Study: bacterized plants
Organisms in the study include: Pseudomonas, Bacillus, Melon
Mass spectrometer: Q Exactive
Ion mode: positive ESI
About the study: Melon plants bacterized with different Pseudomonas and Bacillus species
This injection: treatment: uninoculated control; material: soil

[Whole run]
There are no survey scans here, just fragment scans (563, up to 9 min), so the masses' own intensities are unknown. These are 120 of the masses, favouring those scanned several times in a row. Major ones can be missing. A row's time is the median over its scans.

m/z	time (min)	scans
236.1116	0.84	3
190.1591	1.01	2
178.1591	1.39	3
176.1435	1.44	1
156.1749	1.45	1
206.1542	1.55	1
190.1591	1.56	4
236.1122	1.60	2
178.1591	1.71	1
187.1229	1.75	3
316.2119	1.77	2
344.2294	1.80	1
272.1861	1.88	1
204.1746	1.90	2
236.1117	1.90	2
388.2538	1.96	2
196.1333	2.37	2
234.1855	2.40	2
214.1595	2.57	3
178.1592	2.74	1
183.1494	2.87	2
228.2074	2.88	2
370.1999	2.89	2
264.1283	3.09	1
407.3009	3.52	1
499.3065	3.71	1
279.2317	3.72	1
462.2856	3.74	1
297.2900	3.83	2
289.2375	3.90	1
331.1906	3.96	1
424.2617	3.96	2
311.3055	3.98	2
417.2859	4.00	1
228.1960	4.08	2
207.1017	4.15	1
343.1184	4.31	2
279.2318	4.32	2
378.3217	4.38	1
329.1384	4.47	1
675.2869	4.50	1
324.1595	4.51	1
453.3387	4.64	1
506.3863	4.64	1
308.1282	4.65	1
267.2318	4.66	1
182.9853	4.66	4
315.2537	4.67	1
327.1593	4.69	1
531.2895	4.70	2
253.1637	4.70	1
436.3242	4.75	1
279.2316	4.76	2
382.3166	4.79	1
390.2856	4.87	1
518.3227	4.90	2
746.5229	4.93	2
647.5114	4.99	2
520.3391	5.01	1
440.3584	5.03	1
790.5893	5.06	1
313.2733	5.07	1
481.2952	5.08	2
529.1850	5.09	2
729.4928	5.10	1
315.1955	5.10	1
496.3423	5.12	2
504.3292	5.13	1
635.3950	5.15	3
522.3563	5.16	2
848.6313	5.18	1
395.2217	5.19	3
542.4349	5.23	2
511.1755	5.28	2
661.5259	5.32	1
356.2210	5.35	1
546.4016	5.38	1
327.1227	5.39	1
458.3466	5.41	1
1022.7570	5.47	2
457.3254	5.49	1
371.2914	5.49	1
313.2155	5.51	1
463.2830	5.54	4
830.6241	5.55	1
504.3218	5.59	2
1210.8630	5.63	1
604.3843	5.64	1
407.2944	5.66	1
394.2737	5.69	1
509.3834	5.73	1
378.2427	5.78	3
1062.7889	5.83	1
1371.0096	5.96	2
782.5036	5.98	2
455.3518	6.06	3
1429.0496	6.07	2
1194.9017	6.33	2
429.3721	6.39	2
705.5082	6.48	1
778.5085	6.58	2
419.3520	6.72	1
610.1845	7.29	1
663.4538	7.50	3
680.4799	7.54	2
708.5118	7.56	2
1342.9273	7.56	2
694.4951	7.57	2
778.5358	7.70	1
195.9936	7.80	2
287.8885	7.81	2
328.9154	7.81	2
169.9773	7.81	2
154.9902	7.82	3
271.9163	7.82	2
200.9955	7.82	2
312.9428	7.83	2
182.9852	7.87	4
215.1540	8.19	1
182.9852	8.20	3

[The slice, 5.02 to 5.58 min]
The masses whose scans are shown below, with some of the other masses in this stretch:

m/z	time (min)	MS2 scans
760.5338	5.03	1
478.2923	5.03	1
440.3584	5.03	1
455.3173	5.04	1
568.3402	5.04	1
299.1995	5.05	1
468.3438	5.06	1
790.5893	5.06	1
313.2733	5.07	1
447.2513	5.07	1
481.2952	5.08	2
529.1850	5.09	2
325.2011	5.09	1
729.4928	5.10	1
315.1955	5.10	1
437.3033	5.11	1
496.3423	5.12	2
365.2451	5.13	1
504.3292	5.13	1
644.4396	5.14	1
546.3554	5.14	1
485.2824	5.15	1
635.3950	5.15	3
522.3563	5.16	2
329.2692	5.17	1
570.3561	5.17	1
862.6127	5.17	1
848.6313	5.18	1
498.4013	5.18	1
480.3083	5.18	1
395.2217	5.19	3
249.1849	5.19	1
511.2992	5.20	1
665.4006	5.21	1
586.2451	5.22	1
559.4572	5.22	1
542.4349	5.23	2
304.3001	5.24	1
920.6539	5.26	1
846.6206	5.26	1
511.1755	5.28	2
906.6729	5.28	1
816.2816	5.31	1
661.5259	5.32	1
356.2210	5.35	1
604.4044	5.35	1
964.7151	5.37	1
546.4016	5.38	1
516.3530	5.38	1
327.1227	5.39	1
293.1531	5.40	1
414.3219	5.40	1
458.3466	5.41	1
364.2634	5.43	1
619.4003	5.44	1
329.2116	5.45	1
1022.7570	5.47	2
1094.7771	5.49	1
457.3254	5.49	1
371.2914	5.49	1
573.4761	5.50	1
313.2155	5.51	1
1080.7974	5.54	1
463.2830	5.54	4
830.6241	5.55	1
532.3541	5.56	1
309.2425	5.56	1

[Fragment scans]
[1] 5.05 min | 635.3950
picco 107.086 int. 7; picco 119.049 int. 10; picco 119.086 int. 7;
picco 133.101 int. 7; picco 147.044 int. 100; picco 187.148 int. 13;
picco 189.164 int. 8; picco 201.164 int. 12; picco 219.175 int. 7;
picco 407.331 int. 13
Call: Likely formula C39H54O7 ([M+H]+, ion C39H55O7+). Likely class: Prenol lipids.
Peaks:
- 407.331: C29H43O+
- 219.175: C15H23O+
- 201.164: C15H21+
- 189.164: C14H21+
- 187.148: C14H19+
- 147.044: C9H7O2+
- 133.101: C10H13+
- 119.086: C9H11+
- 119.049: C8H7O+
- 107.086: C8H11+
Ranked candidates for C39H54O7 [M+H]+:
- 0.17 3-O-trans-p-coumaroyltormentic acid, CC1CCC2(C(=O)O)CCC3(C)C(=CCC4C5(C)CC(O)C(OC(=O)C=Cc6ccc(O)cc6)C(C)(C)C5CCC43C)C2C1(C)O
- 0.04 3-O-Coumaroylarjunolic acid, CC1(C)CCC2(C(=O)O)CCC3(C)C(=CCC4C5(C)CC(O)C(OC(=O)C=Cc6ccc(O)cc6)C(C)(CO)C5CCC43C)C2C1
- 0.04 CC1(C)CCC2(C(=O)O)CCC3(C)C(=CCC4C5(C)CC(O)C(O)C(C)(COC(=O)C=Cc6ccc(O)cc6)C5CCC43C)C2C1
- 0.03 3-O-Coumaroylasiatic acid, CC1CCC2(C(=O)O)CCC3(C)C(=CCC4C5(C)CC(O)C(OC(=O)C=Cc6ccc(O)cc6)C(C)(CO)C5CCC43C)C2C1C
- 0.72 other

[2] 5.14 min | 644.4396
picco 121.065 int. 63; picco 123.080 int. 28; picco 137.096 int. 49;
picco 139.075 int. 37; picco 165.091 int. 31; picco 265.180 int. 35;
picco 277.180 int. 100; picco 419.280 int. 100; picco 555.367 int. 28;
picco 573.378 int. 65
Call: Likely formula C34H58O10 ([M+NH4]+, ion C34H62NO10+).
Peaks:
- 573.378: C34H53O7+
- 555.367: C34H51O6+
- 277.180: C17H25O3+
- 265.180: C16H25O3+
- 165.091: C10H13O2+
- 139.075: C8H11O2+
- 137.096: C9H13O+
- 123.080: C8H11O+
- 121.065: C8H9O+

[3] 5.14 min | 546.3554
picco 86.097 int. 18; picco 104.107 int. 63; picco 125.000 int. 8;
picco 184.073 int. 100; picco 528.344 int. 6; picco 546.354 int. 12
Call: [M+H]+ of LPC 20:3, C28H52NO7P (rule-based lipid annotation).
Peaks:
- 546.354: C28H53NO7P+ precursor
- 528.344: C28H51NO6P+ (H2O lost)
- 184.073: C5H15NO4P+
- 125.000: C2H6O4P+
- 104.107: C5H14NO+
- 86.097: C5H12N+

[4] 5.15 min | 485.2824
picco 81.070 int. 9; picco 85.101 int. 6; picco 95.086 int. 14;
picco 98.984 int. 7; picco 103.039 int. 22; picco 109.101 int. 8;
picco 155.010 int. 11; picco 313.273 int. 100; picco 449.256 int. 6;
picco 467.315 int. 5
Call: By mass alone: 109.101 C8H13+, 103.039 C4H7O3+, 95.086 C7H11+, 85.101 C6H13+, 81.070 C6H9+.

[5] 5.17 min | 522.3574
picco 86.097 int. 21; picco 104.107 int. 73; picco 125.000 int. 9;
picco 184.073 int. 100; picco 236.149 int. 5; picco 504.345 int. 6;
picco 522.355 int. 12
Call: Fragments are those of a lysophosphatidylcholine. Mass fits LPC 18:1, C26H52NO7P, as [M+H]+.
Peaks:
- 522.355: C26H53NO7P+ precursor
- 504.345: C26H51NO6P+ (H2O lost)
- 184.073: C5H15NO4P+
- 125.000: C2H6O4P+
- 104.107: C5H14NO+
- 86.097: C5H12N+

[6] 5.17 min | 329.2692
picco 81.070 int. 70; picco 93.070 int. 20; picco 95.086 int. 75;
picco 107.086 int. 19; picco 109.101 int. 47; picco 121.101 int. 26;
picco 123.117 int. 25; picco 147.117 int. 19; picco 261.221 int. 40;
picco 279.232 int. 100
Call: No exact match. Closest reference: 8-hydroxy-8-(3-octyloxiran-2-yl)octanoic acid, CCCCCCCCC1OC1C(O)CCCCCCC(=O)O ([M+H]+ 315.2530), shifted by +14.0157 (+CH2). So [M+H]+ of C19H36O4. Treat the relationship as a lead only.
Peaks:
- 279.232: C18H31O2+
- 261.221: C18H29O+
- 147.117: C11H15+
- 123.117: C9H15+
- 121.101: C9H13+
- 109.101: C8H13+
- 107.086: C8H11+
- 95.086: C7H11+
- 93.070: C7H9+
- 81.070: C6H9+

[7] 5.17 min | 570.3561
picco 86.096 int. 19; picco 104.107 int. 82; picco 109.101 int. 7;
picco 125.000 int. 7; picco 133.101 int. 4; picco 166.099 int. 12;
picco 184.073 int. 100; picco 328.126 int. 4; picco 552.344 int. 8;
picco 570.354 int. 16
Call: Level 3: LPC 22:5 | C30H52NO7P | [M+H]+.
Peaks:
- 570.354: C30H53NO7P+ precursor
- 552.344: C30H51NO6P+ (H2O lost)
- 184.073: C5H15NO4P+
- 133.101: C10H13+
- 125.000: C2H6O4P+
- 109.101: C8H13+
- 104.107: C5H14NO+
- 86.096: C5H12N+

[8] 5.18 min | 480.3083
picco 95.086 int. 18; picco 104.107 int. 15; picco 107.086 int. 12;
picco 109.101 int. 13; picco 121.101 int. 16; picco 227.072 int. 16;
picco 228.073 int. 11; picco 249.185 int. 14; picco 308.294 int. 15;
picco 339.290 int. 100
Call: lysophosphatidylethanolamine; LPE 18:1; C23H46NO7P; [M+H]+. The chain is known only by its carbons and double bonds.
Peaks:
- 339.290: C21H39O3+
- 308.294: C20H38NO+
- 249.185: C16H25O2+
- 121.101: C9H13+
- 109.101: C8H13+
- 107.086: C8H11+
- 95.086: C7H11+

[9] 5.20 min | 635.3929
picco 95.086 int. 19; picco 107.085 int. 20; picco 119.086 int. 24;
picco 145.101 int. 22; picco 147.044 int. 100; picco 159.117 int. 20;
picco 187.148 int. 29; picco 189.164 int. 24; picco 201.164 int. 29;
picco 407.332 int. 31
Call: Likely formula C39H54O7 ([M+H]+, ion C39H55O7+).
Peaks:
- 407.332: C29H43O+
- 201.164: C15H21+
- 189.164: C14H21+
- 187.148: C14H19+
- 159.117: C12H15+
- 147.044: C9H7O2+
- 145.101: C11H13+
- 119.086: C9H11+
- 107.085: C8H11+
- 95.086: C7H11+

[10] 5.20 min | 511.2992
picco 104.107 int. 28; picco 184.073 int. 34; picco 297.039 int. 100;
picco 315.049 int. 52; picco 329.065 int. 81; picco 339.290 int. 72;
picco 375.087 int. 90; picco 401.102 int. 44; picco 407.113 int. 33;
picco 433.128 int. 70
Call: By mass alone: 104.107 C5H14NO+.

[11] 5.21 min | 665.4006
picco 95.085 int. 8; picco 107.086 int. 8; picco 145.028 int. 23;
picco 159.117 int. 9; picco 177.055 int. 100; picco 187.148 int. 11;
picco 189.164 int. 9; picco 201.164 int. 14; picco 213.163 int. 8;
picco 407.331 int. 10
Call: Likely formula C40H56O8 ([M+H]+, ion C40H57O8+). Likely class: Prenol lipids.
Peaks:
- 407.331: C29H43O+
- 213.163: C16H21+
- 201.164: C15H21+
- 189.164: C14H21+
- 187.148: C14H19+
- 177.055: C10H9O3+
- 159.117: C12H15+
- 145.028: C9H5O2+
- 107.086: C8H11+
- 95.085: C7H11+
Ranked candidates for C40H56O8 [M+H]+:
- 0.14 3-O-trans-Feruloyleuscaphic acid, COc1cc(C=CC(=O)OC2C(O)CC3(C)C(CCC4(C)C3CC=C3C5C(C(=O)O)(CCC(C)C5(C)O)CCC34C)C2(C)C)ccc1O
- 0.03 COc1cc(C=CC(=O)OCC2(C)C(O)C(O)CC3(C)C2CCC2(C)C3CC=C3C4CC(C)(C)CCC4(C(=O)O)CCC32C)ccc1O (in silico)
- 0.83 other

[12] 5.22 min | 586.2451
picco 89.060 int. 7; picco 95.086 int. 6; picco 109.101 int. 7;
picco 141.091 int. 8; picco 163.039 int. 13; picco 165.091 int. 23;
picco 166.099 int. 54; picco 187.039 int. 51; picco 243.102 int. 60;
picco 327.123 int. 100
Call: Candidate ion formulas, none certain: C34H36NO8+ 0.30. By mass alone: 109.101 C8H13+, 95.086 C7H11+, 89.060 C4H9O2+.

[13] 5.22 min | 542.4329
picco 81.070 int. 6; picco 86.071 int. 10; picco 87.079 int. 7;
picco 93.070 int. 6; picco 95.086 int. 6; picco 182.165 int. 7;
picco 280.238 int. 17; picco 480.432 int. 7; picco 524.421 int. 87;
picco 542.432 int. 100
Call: Candidate ion formulas, none certain: C33H56N3O3+ 0.58. The first would be C33H55N3O3 as [M+H]+. Assuming C33H56N3O3+: assigned ions: 524.421 C33H54N3O2+, 480.432 C32H54N3+, 280.238 C16H30N3O+, 182.165 C10H20N3+, 95.086 C7H11+, 93.070 C7H9+, 86.071 C3H8N3+, 81.070 C6H9+. Neutral losses: H2O to 524.421.

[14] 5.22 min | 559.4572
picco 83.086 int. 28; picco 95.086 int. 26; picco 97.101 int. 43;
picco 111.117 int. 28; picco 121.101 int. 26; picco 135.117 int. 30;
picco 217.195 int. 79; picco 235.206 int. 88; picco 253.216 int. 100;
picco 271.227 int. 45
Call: Tentative composition C32H63O7+.
Peaks:
- 271.227: C16H31O3+
- 253.216: C16H29O2+
- 235.206: C16H27O+
- 217.195: C16H25+
- 135.117: C10H15+
- 121.101: C9H13+
- 111.117: C8H15+
- 97.101: C7H13+
- 95.086: C7H11+
- 83.086: C6H11+
Ranked candidates for C32H62O7 [M+H]+:
- 0.07 O=C(O)CCCCCCCCC(O)CCCCCCOC(=O)CCCCCCCCC(O)CCCCCCO
- 0.06 O=C(O)CCCCCCCCC(CCCCCCO)OC(=O)CCCCCCCCC(O)CCCCCCO
- 0.87 other

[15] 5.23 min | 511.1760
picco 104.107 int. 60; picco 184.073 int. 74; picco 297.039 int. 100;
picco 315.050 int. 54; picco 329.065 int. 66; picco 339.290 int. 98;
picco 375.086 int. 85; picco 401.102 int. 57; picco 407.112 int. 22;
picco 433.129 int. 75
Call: Neutral losses: C6H6 to 433.129. By mass alone: 104.107 C5H14NO+.

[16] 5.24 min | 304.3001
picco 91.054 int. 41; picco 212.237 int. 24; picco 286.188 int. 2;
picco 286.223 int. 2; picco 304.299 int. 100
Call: The ion is C21H38N+. Likely class: Benzene and substituted derivatives.
Peaks:
- 304.299: C21H38N+ precursor
- 212.237: C14H30N+ (C7H8 lost)
- 91.054: C7H7+

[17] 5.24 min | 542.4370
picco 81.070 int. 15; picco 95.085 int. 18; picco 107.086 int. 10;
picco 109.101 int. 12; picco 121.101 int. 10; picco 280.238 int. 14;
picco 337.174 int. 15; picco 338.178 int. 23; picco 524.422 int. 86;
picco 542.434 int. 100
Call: By mass alone: 121.101 C9H13+, 109.101 C8H13+, 107.086 C8H11+, 95.085 C7H11+, 81.070 C6H9+.

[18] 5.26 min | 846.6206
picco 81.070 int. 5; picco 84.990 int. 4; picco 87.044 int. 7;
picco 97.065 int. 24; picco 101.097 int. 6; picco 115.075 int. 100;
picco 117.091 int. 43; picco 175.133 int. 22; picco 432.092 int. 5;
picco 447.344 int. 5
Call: Tentative composition C42H88NO15+.
Peaks:
- 175.133: C9H19O3+
- 117.091: C6H13O2+
- 115.075: C6H11O2+
- 101.097: C6H13O+
- 97.065: C6H9O+
- 87.044: C4H7O2+
- 81.070: C6H9+
Ranked candidates for C42H84O15 [M+NH4]+:
- 0.15 CC(O)COC(C)COC(C)COC(C)COC(C)COC(C)COC(C)COC(C)COC(C)COC(C)COC(C)COC(C)COC(C)COCC1CO1 (in silico)
- 0.85 other

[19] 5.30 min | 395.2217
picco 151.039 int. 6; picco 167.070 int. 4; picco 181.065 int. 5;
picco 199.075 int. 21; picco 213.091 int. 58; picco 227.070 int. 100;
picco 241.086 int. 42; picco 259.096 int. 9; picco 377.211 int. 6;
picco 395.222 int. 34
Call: The ion is C25H31O4+.
Peaks:
- 395.222: C25H31O4+ precursor
- 377.211: C25H29O3+ (H2O lost)
- 259.096: C15H15O4+
- 241.086: C15H13O3+
- 227.070: C14H11O3+
- 213.091: C14H13O2+
- 199.075: C13H11O2+
- 181.065: C13H9O+
- 167.070: C9H11O3+
- 151.039: C8H7O3+

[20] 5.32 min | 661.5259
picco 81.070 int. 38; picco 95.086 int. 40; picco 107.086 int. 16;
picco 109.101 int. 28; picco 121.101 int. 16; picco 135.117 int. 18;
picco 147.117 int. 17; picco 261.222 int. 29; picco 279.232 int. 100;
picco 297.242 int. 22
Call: Candidate ion formulas, none certain: C37H73O9+ 0.78. The first would be C37H72O9 as [M+H]+. Assuming C37H73O9+: fragments: 297.242 C18H33O3+, 279.232 C18H31O2+, 261.222 C18H29O+, 147.117 C11H15+, 135.117 C10H15+, 121.101 C9H13+, 109.101 C8H13+, 107.086 C8H11+, 95.086 C7H11+, 81.070 C6H9+.

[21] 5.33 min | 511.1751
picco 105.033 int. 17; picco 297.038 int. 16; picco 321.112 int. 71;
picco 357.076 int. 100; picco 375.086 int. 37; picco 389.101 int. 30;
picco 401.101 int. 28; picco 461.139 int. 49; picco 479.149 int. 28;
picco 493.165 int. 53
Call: Likely formula C31H26O7 ([M+H]+, ion C31H27O7+).
Peaks:
- 493.165: C31H25O6+ (H2O lost)
- 479.149: C30H23O6+ (CH4O lost)
- 461.139: C30H21O5+
- 401.101: C24H17O6+
- 389.101: C23H17O6+
- 375.086: C22H15O6+
- 357.076: C22H13O5+
- 321.112: C20H17O4+
- 297.038: C16H9O6+
- 105.033: C7H5O+

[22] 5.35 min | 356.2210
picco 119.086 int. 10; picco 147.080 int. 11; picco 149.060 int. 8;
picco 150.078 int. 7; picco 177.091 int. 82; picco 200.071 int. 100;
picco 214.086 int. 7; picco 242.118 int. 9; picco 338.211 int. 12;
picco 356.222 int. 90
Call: The ion is C22H30NO3+. Likely class: Pyridines and derivatives.
Peaks:
- 356.222: C22H30NO3+ precursor
- 338.211: C22H28NO2+ (H2O lost)
- 242.118: C15H16NO2+
- 214.086: C13H12NO2+
- 200.071: C12H10NO2+
- 177.091: C11H13O2+
- 149.060: C9H9O2+
- 147.080: C10H11O+
- 119.086: C9H11+

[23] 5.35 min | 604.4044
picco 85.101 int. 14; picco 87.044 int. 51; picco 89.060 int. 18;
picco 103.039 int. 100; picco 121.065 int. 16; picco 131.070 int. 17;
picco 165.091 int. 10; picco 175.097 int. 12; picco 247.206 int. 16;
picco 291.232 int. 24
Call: [M+NH4]+ of C31H54O10; a weak lead is CCCCCCCCCc1ccc(OCCOCCOCCOCCOCCOCCOCCOCC(=O)O)cc1 or something close to it. Likely class: Phenol ethers.
Peaks:
- 291.232: C19H31O2+
- 247.206: C17H27O+
- 175.097: C8H15O4+
- 165.091: C10H13O2+
- 131.070: C6H11O3+
- 121.065: C8H9O+
- 103.039: C4H7O3+
- 89.060: C4H9O2+
- 87.044: C4H7O2+
- 85.101: C6H13+
Ranked candidates for C31H54O10 [M+NH4]+:
- 0.39 CCCCCCCCCc1ccc(OCCOCCOCCOCCOCCOCCOCCOCC(=O)O)cc1
- 0.05 CCC(C)CCC(CC)c1ccc(OCCOCCOCCOCCOCCOCCOCCOCC(=O)O)cc1
- 0.03 CCCCCCC(C)(C)c1ccc(OCCOCCOCCOCCOCCOCCOCCOCC(=O)O)cc1 (in silico)
- 0.53 other

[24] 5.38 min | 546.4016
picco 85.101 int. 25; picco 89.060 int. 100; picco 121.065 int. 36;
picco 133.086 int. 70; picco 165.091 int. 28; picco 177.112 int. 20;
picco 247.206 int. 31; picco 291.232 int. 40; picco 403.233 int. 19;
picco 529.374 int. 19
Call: [M+NH4]+ of C29H52O8; a weak lead is CCCCCCCCCc1ccc(OCCOCCOCCOCCOCCOCCOCCO)cc1 or something close to it. Likely class: Benzene and substituted derivatives.
Peaks:
- 529.374: C29H53O8+ (NH3 lost)
- 403.233: C20H35O8+
- 291.232: C19H31O2+
- 247.206: C17H27O+
- 165.091: C10H13O2+
- 121.065: C8H9O+
- 85.101: C6H13+
Ranked candidates for C29H52O8 [M+NH4]+:
- 0.22 CCCCCCCCCc1ccc(OCCOCCOCCOCCOCCOCCOCCO)cc1
- 0.18 CCCCCCC(C)(C)c1ccc(OCCOCCOCCOCCOCCOCCOCCO)cc1
- 0.60 other

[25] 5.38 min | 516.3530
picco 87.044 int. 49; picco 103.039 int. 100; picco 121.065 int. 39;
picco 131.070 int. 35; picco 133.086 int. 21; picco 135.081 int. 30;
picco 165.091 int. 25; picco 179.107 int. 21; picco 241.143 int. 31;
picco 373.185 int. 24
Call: [M+NH4]+ of C27H46O8; a weak lead is CCCCCCCCCc1ccc(OCCOCCOCCOCCOCCOCC(=O)O)cc1 or something close to it.
Peaks:
- 373.185: C18H29O8+
- 241.143: C13H21O4+
- 179.107: C11H15O2+
- 165.091: C10H13O2+
- 135.081: C9H11O+
- 131.070: C6H11O3+
- 121.065: C8H9O+
- 103.039: C4H7O3+
- 87.044: C4H7O2+
Ranked candidates for C27H46O8 [M+NH4]+:
- 0.42 CCCCCCCCCc1ccc(OCCOCCOCCOCCOCCOCC(=O)O)cc1
- 0.08 CCC(C)CCC(CC)c1ccc(OCCOCCOCCOCCOCCOCC(=O)O)cc1
- 0.50 other

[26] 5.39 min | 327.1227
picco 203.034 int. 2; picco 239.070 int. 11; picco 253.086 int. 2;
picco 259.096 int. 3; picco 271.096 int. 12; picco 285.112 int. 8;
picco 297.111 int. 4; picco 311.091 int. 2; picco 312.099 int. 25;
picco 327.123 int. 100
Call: The ion is C19H19O5+.
Peaks:
- 327.123: C19H19O5+ precursor
- 312.099: C18H16O5+•
- 311.091: C18H15O5+ (CH4 lost)
- 297.111: C18H17O4+ (CH2O lost)
- 285.112: C17H17O4+ (C2H2O lost)
- 271.096: C16H15O4+ (C3H4O lost)
- 259.096: C15H15O4+ (C4H4O lost)
- 253.086: C16H13O3+ (C3H6O2 lost)
- 239.070: C15H11O3+ (C4H8O2 lost)
- 203.034: C11H7O4+

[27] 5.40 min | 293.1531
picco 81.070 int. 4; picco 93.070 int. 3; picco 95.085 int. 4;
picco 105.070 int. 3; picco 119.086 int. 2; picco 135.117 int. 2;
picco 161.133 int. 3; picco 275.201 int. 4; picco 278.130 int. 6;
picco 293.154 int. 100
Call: Tentative composition C20H21O2+.
Peaks:
- 293.154: C20H21O2+ precursor
- 278.130: C19H18O2+•
- 161.133: C12H17+
- 135.117: C10H15+
- 119.086: C9H11+
- 105.070: C8H9+
- 95.085: C7H11+
- 93.070: C7H9+
- 81.070: C6H9+

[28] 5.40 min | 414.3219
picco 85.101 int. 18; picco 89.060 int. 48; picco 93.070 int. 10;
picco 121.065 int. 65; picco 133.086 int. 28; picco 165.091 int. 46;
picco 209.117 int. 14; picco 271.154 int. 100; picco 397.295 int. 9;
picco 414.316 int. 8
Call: Likely formula C23H40O5 ([M+NH4]+, ion C23H44NO5+).
Peaks:
- 397.295: C23H41O5+ (NH3 lost)
- 271.154: C14H23O5+
- 209.117: C12H17O3+
- 165.091: C10H13O2+
- 121.065: C8H9O+
- 93.070: C7H9+
- 85.101: C6H13+

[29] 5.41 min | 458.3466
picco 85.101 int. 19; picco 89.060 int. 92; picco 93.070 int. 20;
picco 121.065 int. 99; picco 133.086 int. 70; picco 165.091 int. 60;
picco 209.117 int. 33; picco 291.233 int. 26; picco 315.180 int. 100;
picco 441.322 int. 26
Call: Likely formula C25H44O6 ([M+NH4]+, ion C25H48NO6+). Likely class: Benzene and substituted derivatives.
Peaks:
- 441.322: C25H45O6+ (NH3 lost)
- 315.180: C16H27O6+
- 209.117: C12H17O3+
- 165.091: C10H13O2+
- 121.065: C8H9O+
- 93.070: C7H9+
- 85.101: C6H13+
Ranked candidates for C25H44O6 [M+NH4]+:
- 0.28 CCCCCCC(C)(C)c1ccc(OCCOCCOCCOCCOCCO)cc1
- 0.14 CCCCCCCCCc1ccc(OCCOCCOCCOCCOCCO)cc1
- 0.58 other

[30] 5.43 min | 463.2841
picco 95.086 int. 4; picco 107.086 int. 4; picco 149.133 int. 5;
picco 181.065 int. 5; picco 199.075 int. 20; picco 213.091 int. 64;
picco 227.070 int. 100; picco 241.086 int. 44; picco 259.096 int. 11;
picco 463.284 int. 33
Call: Candidate ion formulas, none certain: C30H39O4+ 0.88. The first would be C30H38O4 as [M+H]+. Assuming C30H39O4+: peaks explained: 259.096 C15H15O4+, 241.086 C15H13O3+, 227.070 C14H11O3+, 213.091 C14H13O2+, 199.075 C13H11O2+, 181.065 C13H9O+, 149.133 C11H17+, 95.086 C7H11+.

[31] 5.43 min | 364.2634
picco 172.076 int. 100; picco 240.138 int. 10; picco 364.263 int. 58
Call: Likely formula C25H33NO ([M+H]+, ion C25H34NO+). Likely class: Prenol lipids.
Peaks:
- 364.263: C25H34NO+ precursor
- 240.138: C16H18NO+
- 172.076: C11H10NO+
Ranked candidates for C25H33NO [M+H]+:
- 0.46 CC(C)=CCCC(C)=CCCC(C)=CCc1c(C)[nH]c2ccccc2c1=O
- 0.54 other

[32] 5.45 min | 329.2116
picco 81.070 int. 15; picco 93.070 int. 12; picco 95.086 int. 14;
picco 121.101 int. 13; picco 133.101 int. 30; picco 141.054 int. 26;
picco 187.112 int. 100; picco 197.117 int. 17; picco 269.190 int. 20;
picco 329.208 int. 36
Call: The ion is C21H29O3+.
Peaks:
- 329.208: C21H29O3+ precursor
- 269.190: C19H25O+ (C2H4O2 lost)
- 197.117: C11H17O3+
- 187.112: C13H15O+
- 141.054: C7H9O3+
- 133.101: C10H13+
- 121.101: C9H13+
- 95.086: C7H11+
- 93.070: C7H9+
- 81.070: C6H9+

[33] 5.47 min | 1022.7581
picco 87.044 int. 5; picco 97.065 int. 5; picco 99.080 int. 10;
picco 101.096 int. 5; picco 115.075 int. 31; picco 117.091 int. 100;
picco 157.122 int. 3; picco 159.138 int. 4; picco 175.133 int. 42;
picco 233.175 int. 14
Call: [M+NH4]+ of C51H104O18; best candidate, uncertain: CC(O)COC(C)COC(C)COC(C)COC(C)COC(C)COC(C)COC(C)COC(C)COC(C)COC(C)COC(C)COC(C)COC(C)COC(C)COC(C)COC(C)CO.
Peaks:
- 233.175: C12H25O4+
- 175.133: C9H19O3+
- 117.091: C6H13O2+
- 115.075: C6H11O2+
- 101.096: C6H13O+
- 99.080: C6H11O+
- 97.065: C6H9O+
- 87.044: C4H7O2+
Ranked candidates for C51H104O18 [M+NH4]+:
- 0.61 CC(O)COC(C)COC(C)COC(C)COC(C)COC(C)COC(C)COC(C)COC(C)COC(C)COC(C)COC(C)COC(C)COC(C)COC(C)COC(C)COC(C)CO
- 0.39 other

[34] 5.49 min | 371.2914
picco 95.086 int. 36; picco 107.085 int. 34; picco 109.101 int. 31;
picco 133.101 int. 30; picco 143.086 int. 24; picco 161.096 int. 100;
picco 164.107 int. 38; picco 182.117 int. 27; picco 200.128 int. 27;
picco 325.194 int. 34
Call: Likely formula C20H35NO4 ([M+NH4]+, ion C20H39N2O4+). Likely class: Fatty Acyls. A better scan would help confirm this.
Peaks:
- 200.128: C10H18NO3+
- 182.117: C10H16NO2+
- 164.107: C10H14NO+
- 161.096: C11H13O+
- 143.086: C11H11+
- 133.101: C10H13+
- 109.101: C8H13+
- 107.085: C8H11+
- 95.086: C7H11+

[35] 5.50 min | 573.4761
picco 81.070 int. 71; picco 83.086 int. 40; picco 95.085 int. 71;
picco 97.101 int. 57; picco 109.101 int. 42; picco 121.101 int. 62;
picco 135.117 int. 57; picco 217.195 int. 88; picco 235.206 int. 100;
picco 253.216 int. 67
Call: Likely formula C33H64O7 ([M+H]+, ion C33H65O7+).
Peaks:
- 253.216: C16H29O2+
- 235.206: C16H27O+
- 217.195: C16H25+
- 135.117: C10H15+
- 121.101: C9H13+
- 109.101: C8H13+
- 97.101: C7H13+
- 95.085: C7H11+
- 83.086: C6H11+
- 81.070: C6H9+

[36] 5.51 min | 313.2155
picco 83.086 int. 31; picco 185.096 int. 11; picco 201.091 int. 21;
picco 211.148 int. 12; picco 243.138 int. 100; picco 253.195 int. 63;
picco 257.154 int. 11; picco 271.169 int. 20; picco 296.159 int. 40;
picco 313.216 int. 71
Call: The ion is C21H29O2+.
Peaks:
- 313.216: C21H29O2+ precursor
- 271.169: C18H23O2+ (C3H6 lost)
- 257.154: C17H21O2+ (C4H8 lost)
- 253.195: C19H25+ (C2H4O2 lost)
- 243.138: C16H19O2+ (C5H10 lost)
- 211.148: C16H19+
- 201.091: C13H13O2+
- 185.096: C13H13O+
- 83.086: C6H11+
Ranked candidates for C21H28O2 [M+H]+:
- 0.07 COc1cc2c(OC)cc3c(c2cc1C(C)C)CCCC3(C)C
- 0.05 COc1cc2c3c(cc(OC)c2cc1C(C)C)C(C)(C)CCC3
- 0.05 COc1c(C(C)C)cc2ccc3c(c2c1OC)CCCC3(C)C
- 0.03 COc1cc2c(cc1C(C)C)C(=O)C=C1C(C)(C)CCCC12C
- 0.80 other

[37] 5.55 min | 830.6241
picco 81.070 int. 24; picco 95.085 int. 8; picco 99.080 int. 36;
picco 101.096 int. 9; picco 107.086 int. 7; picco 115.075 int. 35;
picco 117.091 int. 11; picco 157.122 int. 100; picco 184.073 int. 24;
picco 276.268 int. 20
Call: By mass alone: 107.086 C8H11+, 101.096 C6H13O+, 95.085 C7H11+, 81.070 C6H9+.

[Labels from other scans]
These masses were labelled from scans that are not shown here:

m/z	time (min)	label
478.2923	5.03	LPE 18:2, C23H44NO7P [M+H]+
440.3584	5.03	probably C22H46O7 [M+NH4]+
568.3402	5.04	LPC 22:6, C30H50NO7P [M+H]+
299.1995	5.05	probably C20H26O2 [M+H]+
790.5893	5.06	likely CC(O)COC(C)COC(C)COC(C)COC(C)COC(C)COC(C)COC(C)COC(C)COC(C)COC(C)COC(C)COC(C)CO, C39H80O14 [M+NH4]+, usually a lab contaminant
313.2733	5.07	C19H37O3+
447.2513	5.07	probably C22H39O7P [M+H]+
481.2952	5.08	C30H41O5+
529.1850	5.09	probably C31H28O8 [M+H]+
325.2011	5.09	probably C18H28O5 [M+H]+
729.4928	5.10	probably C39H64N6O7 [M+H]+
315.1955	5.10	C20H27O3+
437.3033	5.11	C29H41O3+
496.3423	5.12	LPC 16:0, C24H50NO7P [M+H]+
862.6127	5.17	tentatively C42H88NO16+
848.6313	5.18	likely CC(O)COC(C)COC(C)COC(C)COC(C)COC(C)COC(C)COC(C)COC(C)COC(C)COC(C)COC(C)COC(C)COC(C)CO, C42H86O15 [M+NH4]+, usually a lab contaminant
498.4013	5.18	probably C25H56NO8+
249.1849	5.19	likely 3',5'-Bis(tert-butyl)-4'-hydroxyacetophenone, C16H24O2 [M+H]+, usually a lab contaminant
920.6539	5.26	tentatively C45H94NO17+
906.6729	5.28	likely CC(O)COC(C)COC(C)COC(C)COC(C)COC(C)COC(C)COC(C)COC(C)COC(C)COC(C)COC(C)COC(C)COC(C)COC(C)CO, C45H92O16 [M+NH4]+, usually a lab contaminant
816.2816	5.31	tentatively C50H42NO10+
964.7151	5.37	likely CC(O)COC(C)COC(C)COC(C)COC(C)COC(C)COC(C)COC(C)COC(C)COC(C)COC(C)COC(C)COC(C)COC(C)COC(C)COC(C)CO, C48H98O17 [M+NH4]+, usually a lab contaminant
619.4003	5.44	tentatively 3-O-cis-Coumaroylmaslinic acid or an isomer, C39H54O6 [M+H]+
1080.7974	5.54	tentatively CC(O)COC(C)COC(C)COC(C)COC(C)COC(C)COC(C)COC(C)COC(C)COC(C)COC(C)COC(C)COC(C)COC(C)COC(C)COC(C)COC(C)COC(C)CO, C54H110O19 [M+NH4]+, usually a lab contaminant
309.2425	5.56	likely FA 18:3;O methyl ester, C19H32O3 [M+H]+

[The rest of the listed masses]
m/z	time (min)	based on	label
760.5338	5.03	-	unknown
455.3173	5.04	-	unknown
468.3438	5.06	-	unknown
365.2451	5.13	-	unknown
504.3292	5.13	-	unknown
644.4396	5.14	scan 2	probably C34H58O10 [M+NH4]+
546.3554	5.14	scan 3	LPC 20:3, C28H52NO7P [M+H]+
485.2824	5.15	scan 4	unknown
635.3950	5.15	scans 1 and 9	probably C39H54O7 [M+H]+
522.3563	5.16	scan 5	LPC 18:1, C26H52NO7P [M+H]+
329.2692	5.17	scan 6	probably C19H36O4 [M+H]+
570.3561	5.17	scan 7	LPC 22:5, C30H52NO7P [M+H]+
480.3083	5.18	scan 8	LPE 18:1, C23H46NO7P [M+H]+
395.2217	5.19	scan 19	C25H31O4+
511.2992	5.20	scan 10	unknown
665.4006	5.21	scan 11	probably C40H56O8 [M+H]+
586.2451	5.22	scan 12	unknown
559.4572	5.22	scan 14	tentatively C32H63O7+
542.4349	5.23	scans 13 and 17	unknown
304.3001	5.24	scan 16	C21H38N+
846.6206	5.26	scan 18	tentatively C42H88NO15+
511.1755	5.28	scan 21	probably C31H26O7 [M+H]+
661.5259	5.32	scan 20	unknown
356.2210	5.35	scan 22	C22H30NO3+
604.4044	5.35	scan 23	tentatively CCCCCCCCCc1ccc(OCCOCCOCCOCCOCCOCCOCCOCC(=O)O)cc1 or an isomer, C31H54O10 [M+NH4]+, usually a lab contaminant
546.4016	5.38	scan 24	tentatively CCCCCCCCCc1ccc(OCCOCCOCCOCCOCCOCCOCCO)cc1 or an isomer, C29H52O8 [M+NH4]+, usually a lab contaminant
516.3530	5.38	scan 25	tentatively CCCCCCCCCc1ccc(OCCOCCOCCOCCOCCOCC(=O)O)cc1 or an isomer, C27H46O8 [M+NH4]+, usually a lab contaminant
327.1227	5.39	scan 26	C19H19O5+
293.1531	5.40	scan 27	tentatively C20H21O2+
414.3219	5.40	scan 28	probably C23H40O5 [M+NH4]+
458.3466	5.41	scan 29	probably C25H44O6 [M+NH4]+
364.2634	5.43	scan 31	probably C25H33NO [M+H]+
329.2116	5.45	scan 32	C21H29O3+
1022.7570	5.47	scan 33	tentatively CC(O)COC(C)COC(C)COC(C)COC(C)COC(C)COC(C)COC(C)COC(C)COC(C)COC(C)COC(C)COC(C)COC(C)COC(C)COC(C)COC(C)CO, C51H104O18 [M+NH4]+, usually a lab contaminant
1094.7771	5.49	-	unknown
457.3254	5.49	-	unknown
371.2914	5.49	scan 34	probably C20H35NO4 [M+NH4]+
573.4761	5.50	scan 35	probably C33H64O7 [M+H]+
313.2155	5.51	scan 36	C21H29O2+
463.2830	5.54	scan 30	unknown
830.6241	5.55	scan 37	unknown
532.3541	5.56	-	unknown